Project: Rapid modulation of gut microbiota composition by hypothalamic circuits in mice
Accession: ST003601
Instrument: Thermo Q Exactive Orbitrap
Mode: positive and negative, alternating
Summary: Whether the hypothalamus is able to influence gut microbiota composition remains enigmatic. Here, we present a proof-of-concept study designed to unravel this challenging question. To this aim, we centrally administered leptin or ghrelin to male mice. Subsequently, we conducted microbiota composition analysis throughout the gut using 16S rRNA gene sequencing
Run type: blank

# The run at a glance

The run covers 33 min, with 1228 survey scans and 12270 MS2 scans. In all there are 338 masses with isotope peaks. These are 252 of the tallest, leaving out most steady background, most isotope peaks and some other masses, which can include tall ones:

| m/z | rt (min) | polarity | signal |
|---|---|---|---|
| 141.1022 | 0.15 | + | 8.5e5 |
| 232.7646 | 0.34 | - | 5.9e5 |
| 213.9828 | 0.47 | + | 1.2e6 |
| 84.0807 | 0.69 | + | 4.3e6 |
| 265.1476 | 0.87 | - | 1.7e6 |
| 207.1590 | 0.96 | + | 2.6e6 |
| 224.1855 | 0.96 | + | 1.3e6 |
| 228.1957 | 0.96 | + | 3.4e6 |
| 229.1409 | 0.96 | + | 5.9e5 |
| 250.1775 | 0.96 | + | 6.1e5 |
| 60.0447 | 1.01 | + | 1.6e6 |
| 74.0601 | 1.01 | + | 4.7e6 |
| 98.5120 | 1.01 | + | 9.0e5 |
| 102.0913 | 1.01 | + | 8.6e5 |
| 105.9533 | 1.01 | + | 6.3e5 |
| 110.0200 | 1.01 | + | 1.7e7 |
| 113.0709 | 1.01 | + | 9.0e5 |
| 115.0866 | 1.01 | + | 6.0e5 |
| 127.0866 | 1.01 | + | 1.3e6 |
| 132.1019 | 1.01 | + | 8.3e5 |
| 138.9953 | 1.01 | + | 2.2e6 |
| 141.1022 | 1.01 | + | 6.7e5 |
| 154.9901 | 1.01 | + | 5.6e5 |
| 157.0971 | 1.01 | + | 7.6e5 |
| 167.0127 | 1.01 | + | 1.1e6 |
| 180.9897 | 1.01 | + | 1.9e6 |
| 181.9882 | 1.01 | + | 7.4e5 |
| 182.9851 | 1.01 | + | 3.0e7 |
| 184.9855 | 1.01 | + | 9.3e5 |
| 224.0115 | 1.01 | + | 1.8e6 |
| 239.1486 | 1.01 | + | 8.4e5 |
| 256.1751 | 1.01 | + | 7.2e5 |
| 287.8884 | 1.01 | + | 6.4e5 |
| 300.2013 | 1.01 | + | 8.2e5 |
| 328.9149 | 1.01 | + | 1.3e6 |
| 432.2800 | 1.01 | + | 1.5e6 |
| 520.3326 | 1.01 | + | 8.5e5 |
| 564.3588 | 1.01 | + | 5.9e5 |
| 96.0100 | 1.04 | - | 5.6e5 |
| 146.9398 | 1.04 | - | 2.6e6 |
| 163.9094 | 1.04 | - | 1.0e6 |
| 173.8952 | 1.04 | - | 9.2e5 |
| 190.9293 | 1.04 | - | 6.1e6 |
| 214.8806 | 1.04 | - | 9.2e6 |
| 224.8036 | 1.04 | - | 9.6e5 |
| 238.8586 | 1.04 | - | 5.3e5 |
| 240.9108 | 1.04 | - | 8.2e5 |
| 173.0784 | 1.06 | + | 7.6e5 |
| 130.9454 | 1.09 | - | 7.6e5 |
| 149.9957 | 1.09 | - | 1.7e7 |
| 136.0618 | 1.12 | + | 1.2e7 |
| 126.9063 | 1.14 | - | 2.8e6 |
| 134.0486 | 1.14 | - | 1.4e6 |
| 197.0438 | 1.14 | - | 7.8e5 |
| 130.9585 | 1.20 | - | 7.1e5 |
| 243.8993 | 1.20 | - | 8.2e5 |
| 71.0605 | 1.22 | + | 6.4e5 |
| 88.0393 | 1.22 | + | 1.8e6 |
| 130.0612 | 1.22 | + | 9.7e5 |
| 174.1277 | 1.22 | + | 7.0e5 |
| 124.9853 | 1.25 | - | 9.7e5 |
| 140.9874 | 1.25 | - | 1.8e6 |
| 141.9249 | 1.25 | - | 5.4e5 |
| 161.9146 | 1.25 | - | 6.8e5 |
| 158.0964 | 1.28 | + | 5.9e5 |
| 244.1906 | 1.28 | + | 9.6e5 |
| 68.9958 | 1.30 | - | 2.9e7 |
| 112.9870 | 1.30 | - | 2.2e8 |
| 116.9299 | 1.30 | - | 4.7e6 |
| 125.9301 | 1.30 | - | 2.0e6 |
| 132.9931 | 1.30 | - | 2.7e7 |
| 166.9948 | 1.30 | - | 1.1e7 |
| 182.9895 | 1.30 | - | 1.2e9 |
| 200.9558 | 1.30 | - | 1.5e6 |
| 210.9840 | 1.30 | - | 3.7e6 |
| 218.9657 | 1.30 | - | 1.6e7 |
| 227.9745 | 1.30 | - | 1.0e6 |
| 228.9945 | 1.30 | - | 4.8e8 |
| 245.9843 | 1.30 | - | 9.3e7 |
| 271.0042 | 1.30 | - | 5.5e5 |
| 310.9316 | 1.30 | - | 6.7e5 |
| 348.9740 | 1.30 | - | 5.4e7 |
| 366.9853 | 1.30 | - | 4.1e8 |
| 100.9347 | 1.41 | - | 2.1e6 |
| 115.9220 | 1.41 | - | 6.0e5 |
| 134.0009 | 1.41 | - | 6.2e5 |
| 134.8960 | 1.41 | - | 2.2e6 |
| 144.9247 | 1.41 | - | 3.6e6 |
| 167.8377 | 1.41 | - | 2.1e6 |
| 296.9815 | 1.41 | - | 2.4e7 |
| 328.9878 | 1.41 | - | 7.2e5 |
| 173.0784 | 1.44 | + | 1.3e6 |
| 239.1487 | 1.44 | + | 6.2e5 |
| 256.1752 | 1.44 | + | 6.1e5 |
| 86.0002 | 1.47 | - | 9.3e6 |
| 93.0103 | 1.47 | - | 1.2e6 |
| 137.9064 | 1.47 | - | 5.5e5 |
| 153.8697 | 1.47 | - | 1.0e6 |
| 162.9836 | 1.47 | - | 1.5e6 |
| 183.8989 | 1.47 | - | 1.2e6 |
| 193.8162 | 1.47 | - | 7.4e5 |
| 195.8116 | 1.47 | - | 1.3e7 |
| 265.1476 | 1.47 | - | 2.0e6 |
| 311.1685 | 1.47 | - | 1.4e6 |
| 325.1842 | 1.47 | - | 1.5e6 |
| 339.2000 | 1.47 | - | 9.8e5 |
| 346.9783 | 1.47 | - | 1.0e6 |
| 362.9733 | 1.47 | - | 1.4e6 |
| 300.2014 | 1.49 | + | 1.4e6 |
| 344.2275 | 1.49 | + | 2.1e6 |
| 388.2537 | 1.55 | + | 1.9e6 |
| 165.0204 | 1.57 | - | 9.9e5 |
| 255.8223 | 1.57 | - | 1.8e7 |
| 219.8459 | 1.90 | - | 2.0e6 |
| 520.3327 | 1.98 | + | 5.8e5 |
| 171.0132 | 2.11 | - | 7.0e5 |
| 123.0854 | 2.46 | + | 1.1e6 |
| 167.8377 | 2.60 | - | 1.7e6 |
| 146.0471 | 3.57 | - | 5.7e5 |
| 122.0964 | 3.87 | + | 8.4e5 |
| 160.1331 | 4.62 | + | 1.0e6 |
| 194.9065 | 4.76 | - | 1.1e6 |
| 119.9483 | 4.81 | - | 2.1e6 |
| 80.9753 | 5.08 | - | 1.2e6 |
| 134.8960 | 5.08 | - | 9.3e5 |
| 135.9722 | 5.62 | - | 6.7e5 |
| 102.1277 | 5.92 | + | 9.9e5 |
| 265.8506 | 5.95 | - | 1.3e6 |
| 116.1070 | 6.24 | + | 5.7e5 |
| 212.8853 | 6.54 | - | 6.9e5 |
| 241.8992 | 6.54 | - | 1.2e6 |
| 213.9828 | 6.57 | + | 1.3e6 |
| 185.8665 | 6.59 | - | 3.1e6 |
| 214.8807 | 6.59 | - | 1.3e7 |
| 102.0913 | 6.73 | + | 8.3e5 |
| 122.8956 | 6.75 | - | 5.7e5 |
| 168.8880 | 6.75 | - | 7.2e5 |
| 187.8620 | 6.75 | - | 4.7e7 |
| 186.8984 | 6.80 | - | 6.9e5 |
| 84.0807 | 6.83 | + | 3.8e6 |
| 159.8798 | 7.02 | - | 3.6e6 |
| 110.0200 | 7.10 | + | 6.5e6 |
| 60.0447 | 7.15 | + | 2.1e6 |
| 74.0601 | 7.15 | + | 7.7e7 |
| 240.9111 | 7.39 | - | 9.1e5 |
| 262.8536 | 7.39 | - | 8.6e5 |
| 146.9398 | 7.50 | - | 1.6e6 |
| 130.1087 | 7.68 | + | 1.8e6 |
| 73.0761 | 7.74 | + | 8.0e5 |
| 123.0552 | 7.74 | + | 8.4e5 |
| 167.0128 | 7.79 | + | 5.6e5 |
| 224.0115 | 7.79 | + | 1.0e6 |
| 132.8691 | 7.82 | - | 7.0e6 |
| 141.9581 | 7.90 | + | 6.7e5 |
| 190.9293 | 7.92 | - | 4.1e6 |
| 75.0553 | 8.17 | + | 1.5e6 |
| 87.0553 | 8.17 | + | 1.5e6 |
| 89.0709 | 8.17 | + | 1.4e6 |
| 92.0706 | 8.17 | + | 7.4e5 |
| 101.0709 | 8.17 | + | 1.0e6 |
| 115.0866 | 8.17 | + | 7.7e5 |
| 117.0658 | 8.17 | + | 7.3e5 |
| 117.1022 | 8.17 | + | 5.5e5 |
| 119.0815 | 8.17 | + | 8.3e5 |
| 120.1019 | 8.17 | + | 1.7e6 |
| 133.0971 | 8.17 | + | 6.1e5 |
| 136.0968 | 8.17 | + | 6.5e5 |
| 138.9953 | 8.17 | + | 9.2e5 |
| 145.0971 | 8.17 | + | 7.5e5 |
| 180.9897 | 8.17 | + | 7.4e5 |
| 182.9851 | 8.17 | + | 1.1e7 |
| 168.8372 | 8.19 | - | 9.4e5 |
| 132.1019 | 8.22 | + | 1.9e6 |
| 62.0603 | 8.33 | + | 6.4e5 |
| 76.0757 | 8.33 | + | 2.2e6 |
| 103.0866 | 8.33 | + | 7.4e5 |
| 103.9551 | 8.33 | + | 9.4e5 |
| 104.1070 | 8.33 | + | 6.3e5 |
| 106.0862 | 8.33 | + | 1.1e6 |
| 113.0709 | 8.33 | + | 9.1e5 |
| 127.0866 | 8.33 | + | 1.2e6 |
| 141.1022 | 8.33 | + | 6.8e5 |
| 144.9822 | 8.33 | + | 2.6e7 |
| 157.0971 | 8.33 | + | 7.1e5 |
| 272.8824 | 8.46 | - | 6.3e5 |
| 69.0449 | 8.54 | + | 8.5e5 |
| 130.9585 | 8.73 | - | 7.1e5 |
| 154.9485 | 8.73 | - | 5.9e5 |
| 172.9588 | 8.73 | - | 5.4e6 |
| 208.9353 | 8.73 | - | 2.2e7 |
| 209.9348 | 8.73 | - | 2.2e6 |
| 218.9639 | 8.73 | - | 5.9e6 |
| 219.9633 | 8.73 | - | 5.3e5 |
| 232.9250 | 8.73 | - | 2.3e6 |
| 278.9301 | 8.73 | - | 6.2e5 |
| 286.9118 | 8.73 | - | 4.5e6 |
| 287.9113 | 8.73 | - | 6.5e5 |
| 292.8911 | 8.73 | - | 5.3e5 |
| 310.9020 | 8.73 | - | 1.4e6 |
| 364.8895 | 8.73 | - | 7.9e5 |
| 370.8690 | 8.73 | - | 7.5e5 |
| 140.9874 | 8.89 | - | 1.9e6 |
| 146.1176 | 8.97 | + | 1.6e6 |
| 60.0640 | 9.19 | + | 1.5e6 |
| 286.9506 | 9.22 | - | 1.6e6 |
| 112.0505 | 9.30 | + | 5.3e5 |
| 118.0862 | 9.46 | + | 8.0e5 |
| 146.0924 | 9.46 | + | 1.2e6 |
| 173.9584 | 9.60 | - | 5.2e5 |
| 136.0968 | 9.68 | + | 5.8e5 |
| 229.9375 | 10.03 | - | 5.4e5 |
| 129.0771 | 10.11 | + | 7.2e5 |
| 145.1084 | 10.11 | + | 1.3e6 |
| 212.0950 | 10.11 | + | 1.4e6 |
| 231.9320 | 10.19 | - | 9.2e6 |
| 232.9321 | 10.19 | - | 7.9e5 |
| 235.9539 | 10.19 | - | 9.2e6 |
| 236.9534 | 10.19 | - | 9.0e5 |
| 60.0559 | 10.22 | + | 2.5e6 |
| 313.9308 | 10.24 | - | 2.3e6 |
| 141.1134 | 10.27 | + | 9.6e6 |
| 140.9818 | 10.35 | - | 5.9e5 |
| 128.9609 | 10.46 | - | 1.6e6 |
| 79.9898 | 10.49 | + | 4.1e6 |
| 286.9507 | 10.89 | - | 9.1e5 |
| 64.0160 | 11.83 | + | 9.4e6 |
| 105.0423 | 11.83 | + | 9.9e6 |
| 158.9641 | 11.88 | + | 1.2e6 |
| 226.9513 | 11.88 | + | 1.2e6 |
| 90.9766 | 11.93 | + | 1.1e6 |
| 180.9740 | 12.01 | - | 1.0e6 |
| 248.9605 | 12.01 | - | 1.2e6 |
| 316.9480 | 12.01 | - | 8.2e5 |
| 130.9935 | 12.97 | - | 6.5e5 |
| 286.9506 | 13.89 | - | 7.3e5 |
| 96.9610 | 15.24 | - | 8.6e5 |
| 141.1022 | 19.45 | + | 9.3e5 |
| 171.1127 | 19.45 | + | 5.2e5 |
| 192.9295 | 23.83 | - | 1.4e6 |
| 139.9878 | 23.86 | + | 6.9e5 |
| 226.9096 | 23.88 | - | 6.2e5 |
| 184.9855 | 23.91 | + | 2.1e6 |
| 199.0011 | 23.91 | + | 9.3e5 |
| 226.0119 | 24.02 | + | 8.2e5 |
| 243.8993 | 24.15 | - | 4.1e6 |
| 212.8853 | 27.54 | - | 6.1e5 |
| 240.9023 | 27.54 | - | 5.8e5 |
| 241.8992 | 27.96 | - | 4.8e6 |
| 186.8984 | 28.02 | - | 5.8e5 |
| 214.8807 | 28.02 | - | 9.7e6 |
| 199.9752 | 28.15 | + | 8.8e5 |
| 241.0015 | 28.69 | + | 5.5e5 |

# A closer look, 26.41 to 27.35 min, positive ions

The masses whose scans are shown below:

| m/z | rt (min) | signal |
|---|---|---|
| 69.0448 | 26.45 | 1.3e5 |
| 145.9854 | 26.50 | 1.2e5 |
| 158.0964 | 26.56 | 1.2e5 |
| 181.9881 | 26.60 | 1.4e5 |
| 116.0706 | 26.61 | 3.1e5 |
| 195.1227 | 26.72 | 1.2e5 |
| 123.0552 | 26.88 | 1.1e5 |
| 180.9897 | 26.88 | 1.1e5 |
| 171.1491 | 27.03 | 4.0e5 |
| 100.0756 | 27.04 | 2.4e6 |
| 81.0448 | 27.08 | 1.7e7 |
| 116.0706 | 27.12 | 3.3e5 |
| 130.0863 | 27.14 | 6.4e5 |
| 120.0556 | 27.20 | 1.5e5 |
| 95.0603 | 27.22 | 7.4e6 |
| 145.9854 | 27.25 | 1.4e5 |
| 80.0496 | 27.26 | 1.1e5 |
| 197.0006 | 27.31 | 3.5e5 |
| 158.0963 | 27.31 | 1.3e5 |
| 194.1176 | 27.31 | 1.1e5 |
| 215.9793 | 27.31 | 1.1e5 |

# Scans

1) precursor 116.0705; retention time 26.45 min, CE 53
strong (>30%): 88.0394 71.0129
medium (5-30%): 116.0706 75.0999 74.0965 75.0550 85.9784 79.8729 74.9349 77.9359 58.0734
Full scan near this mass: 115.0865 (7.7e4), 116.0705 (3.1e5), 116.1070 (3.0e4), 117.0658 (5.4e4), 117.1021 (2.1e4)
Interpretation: Likely Proline, O=C(O)C1CCCN1 (C5H9NO2, [M+H]+). Class: Carboxylic acids and derivatives. A better scan would help confirm this.
Possible structures for C5H9NO2 [M+H]+ (probability):
  Proline, O=C(O)C1CCCN1, p=0.76
  other, p=0.24
Annotated peaks:
  m/z 71.0129 C3H3O2+ loss of C2H7N
  m/z 88.0394 C3H6NO2+ loss of C2H4
  m/z 116.0706 precursor

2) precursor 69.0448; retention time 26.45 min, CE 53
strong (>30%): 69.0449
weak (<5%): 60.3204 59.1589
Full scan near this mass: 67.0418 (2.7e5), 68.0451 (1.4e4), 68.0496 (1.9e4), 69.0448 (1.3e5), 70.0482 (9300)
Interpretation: The ion is C3H5N2+. Possibly formed in the source.

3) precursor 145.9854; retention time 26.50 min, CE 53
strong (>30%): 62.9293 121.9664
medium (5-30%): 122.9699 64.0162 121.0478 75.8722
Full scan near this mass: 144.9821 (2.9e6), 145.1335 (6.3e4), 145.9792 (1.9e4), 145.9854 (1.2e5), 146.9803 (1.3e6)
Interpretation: Likely inorganic or metal-containing ion.

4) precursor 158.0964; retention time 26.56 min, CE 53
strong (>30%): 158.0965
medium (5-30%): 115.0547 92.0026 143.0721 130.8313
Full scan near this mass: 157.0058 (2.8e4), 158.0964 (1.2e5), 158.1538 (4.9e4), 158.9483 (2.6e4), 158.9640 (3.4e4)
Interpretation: Tentative composition C11H12N+.

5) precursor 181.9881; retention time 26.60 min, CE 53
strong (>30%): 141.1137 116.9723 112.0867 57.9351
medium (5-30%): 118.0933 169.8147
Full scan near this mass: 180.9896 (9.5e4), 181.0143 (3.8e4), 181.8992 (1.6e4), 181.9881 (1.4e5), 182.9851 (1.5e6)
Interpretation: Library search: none. No formula scored well.

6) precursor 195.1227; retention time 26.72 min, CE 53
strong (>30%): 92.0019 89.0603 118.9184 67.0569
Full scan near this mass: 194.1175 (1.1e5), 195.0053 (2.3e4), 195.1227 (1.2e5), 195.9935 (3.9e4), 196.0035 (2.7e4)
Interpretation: Tentative composition C8H19O5+. Some main peaks are unassigned, so the spectrum may be mixed.

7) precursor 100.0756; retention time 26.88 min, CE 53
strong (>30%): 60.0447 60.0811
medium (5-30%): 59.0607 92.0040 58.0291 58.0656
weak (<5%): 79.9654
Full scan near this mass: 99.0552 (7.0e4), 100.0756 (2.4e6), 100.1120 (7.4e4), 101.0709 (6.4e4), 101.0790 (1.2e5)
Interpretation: The ion is C5H10NO+.
Annotated peaks:
  m/z 58.0291 C2H4NO+ loss of C3H6
  m/z 58.0656 C3H8N+ loss of C2H2O
  m/z 60.0447 C2H6NO+ loss of C3H4

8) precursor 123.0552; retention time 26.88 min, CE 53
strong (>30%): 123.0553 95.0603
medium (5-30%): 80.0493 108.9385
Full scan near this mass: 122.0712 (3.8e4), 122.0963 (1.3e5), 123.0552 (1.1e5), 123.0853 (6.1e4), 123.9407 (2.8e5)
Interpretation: The ion is C6H7N2O+.
Possible structures for C6H8N2O2 [M+H-H2O]+ (probability):
  gaboxadol, Oc1noc2c1CCNC2, p=0.26
  other, p=0.74
Annotated peaks:
  m/z 80.0493 C5H6N+ loss of HNCO
  m/z 95.0603 C5H7N2+ loss of CO
  m/z 123.0553 precursor

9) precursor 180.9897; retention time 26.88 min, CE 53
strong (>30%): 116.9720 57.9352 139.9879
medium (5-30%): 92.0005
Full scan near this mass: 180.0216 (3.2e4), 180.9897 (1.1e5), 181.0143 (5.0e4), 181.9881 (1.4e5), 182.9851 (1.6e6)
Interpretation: Likely inorganic or metal-containing ion.

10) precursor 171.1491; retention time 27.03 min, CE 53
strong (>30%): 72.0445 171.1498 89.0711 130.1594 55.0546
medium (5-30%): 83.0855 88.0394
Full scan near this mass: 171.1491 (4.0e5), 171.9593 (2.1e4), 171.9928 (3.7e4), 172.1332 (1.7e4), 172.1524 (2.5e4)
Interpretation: Ion C9H19N2O+, likely [M+H]+ of C9H18N2O; structure open.
Possible structures for C9H18N2O [M+H]+ (probability):
  3-Cyclohexyl-1,1-dimethylurea, CN(C)C(=O)NC1CCCCC1, p=0.44
  other, p=0.56
Annotated peaks:
  m/z 55.0546 C4H7+
  m/z 72.0445 C3H6NO+ loss of C6H13N
  m/z 83.0855 C6H11+ loss of C3H8N2O
  m/z 89.0711 C3H9N2O+ loss of C6H10
  m/z 171.1498 precursor

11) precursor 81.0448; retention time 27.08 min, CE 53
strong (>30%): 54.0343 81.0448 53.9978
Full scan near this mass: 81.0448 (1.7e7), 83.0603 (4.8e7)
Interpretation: Ion C4H5N2+, likely [M+H]+ of C4H4N2; structure open.
Annotated peaks:
  m/z 54.0343 C3H4N+ loss of HCN
  m/z 81.0448 precursor

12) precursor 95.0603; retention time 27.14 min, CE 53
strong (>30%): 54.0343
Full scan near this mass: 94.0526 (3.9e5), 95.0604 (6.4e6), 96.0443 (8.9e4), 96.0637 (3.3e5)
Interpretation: The ion is C5H7N2+.
Annotated peaks:
  m/z 54.0343 C3H4N+ loss of C2H3N

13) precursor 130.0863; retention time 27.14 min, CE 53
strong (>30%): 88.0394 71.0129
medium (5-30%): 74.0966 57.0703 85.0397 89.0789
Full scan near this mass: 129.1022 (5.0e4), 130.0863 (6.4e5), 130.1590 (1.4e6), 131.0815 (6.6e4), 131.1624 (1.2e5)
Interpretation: Ion C6H12NO2+, likely [M+H]+ of C6H11NO2; structure open.
Possible structures for C6H11NO2 [M+H]+ (probability):
  CC(C)NC(=O)C=CO (in silico), p=0.09
  3-propoxyprop-2-enamide, CCCOC=CC(N)=O, p=0.03
  3-hydroxy-N-propylprop-2-enamide, CCCNC(=O)C=CO, p=0.03
  other, p=0.85
Annotated peaks:
  m/z 57.0703 C4H9+ loss of C2H3NO2
  m/z 71.0129 C3H3O2+ loss of C3H9N
  m/z 74.0966 C4H12N+ loss of C2O2
  m/z 88.0394 C3H6NO2+ loss of C3H6

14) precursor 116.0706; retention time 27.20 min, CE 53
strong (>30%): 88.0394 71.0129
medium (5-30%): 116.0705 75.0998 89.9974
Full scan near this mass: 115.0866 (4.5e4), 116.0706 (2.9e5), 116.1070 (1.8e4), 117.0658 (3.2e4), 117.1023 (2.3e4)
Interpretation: Ion C5H10NO2+, likely [M+H]+ of C5H9NO2; structure open.
Possible structures for C5H9NO2 [M+H]+ (probability):
  3-ethoxyprop-2-enamide, CCOC=CC(N)=O, p=0.10
  other, p=0.90
Annotated peaks:
  m/z 71.0129 C3H3O2+ loss of C2H7N
  m/z 88.0394 C3H6NO2+ loss of C2H4
  m/z 116.0705 precursor

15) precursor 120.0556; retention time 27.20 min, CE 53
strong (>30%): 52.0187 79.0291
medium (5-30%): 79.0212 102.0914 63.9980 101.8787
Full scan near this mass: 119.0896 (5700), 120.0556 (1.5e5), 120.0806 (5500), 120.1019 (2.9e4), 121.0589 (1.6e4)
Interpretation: The ion is C6H6N3+.
Annotated peaks:
  m/z 52.0187 C3H2N+ loss of C3H4N2
  m/z 79.0291 C4H3N2+ loss of C2H3N

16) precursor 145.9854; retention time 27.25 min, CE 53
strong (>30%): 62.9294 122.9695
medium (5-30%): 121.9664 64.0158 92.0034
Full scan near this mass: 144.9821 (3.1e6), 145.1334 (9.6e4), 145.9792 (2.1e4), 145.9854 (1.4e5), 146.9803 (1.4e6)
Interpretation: Likely inorganic or metal-containing ion.

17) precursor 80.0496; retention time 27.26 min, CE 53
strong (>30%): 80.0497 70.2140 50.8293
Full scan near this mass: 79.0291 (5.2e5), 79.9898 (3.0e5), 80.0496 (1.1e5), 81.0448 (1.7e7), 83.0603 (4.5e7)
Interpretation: The ion is C5H6N+. Possibly formed in the source. Some main peaks are unassigned, so the spectrum may be mixed. The spectrum may be mixed.

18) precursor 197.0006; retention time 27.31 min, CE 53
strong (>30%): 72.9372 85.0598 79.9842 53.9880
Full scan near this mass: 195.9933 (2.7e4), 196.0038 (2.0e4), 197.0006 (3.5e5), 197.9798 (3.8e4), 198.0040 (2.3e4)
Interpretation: Likely inorganic or metal-containing ion.

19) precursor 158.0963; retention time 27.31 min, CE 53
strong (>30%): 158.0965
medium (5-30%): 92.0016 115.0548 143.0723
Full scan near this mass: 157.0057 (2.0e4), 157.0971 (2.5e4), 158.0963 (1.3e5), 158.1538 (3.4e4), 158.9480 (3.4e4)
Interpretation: The ion is C11H12N+. A better scan would help confirm this.
Possible structures (probability):
  2,6-Dimethylquinoline, Cc1ccc2nc(C)ccc2c1 as [M+H]+, p=0.12
  Cc1ccc2ccccc2[n+]1C as [M]+, p=0.04
  other, p=0.84
Annotated peaks:
  m/z 115.0548 C9H7+ loss of C2H5N
  m/z 143.0723 C10H9N+•
  m/z 158.0965 precursor

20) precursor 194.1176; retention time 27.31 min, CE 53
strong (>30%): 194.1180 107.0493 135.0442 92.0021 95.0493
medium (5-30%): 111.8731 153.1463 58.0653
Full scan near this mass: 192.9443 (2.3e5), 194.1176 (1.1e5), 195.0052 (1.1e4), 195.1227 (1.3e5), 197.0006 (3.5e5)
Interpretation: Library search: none. No formula scored well. Neutral losses: C3H9N to 135.0442.

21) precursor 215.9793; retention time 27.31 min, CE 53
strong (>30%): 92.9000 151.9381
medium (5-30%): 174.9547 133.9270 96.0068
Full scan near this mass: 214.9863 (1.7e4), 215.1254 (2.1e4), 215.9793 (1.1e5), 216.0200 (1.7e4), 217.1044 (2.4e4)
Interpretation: Likely inorganic or metal-containing ion.

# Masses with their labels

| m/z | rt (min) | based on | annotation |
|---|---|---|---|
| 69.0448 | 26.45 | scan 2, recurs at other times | probably C3H5N2+ (perhaps background, or a peak's tail) |
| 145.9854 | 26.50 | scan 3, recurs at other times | probably an inorganic or metal-containing ion (perhaps background, or a peak's tail) |
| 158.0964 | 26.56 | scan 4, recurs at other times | tentatively C11H12N+ (perhaps background, or a peak's tail) |
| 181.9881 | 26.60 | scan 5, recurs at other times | unassigned (perhaps background, or a peak's tail) |
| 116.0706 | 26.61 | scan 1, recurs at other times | likely Proline, C5H9NO2 [M+H]+ (perhaps background, or a peak's tail) |
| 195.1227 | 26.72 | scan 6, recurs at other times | tentatively C8H19O5+ (the spectrum may be mixed) (perhaps background, or a peak's tail) |
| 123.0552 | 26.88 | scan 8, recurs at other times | C6H7N2O+ (perhaps background, or a peak's tail) |
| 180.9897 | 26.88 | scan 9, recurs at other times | probably an inorganic or metal-containing ion (perhaps background, or a peak's tail) |
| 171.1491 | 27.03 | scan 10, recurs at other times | probably C9H18N2O [M+H]+ (perhaps background, or a peak's tail) |
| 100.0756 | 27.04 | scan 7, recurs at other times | C5H10NO+ (perhaps background, or a peak's tail) |
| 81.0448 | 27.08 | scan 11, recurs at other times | probably C4H4N2 [M+H]+ (perhaps background, or a peak's tail) |
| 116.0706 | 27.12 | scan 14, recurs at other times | probably C5H9NO2 [M+H]+ (perhaps background, or a peak's tail) |
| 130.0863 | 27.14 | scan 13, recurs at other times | probably C6H11NO2 [M+H]+ (perhaps background, or a peak's tail) |
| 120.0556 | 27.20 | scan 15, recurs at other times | C6H6N3+ (perhaps background, or a peak's tail) |
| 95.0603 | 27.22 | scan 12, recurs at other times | C5H7N2+ (perhaps background, or a peak's tail) |
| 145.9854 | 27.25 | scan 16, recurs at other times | probably an inorganic or metal-containing ion (perhaps background, or a peak's tail) |
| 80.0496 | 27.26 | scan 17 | probably C5H6N+ (the spectrum may be mixed) |
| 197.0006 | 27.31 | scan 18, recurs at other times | probably an inorganic or metal-containing ion (perhaps background, or a peak's tail) |
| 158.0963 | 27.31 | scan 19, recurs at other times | probably C11H12N+ (perhaps background, or a peak's tail) |
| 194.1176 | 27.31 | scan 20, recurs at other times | unassigned (perhaps background, or a peak's tail) |
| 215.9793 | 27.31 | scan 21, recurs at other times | probably an inorganic or metal-containing ion (perhaps background, or a peak's tail) |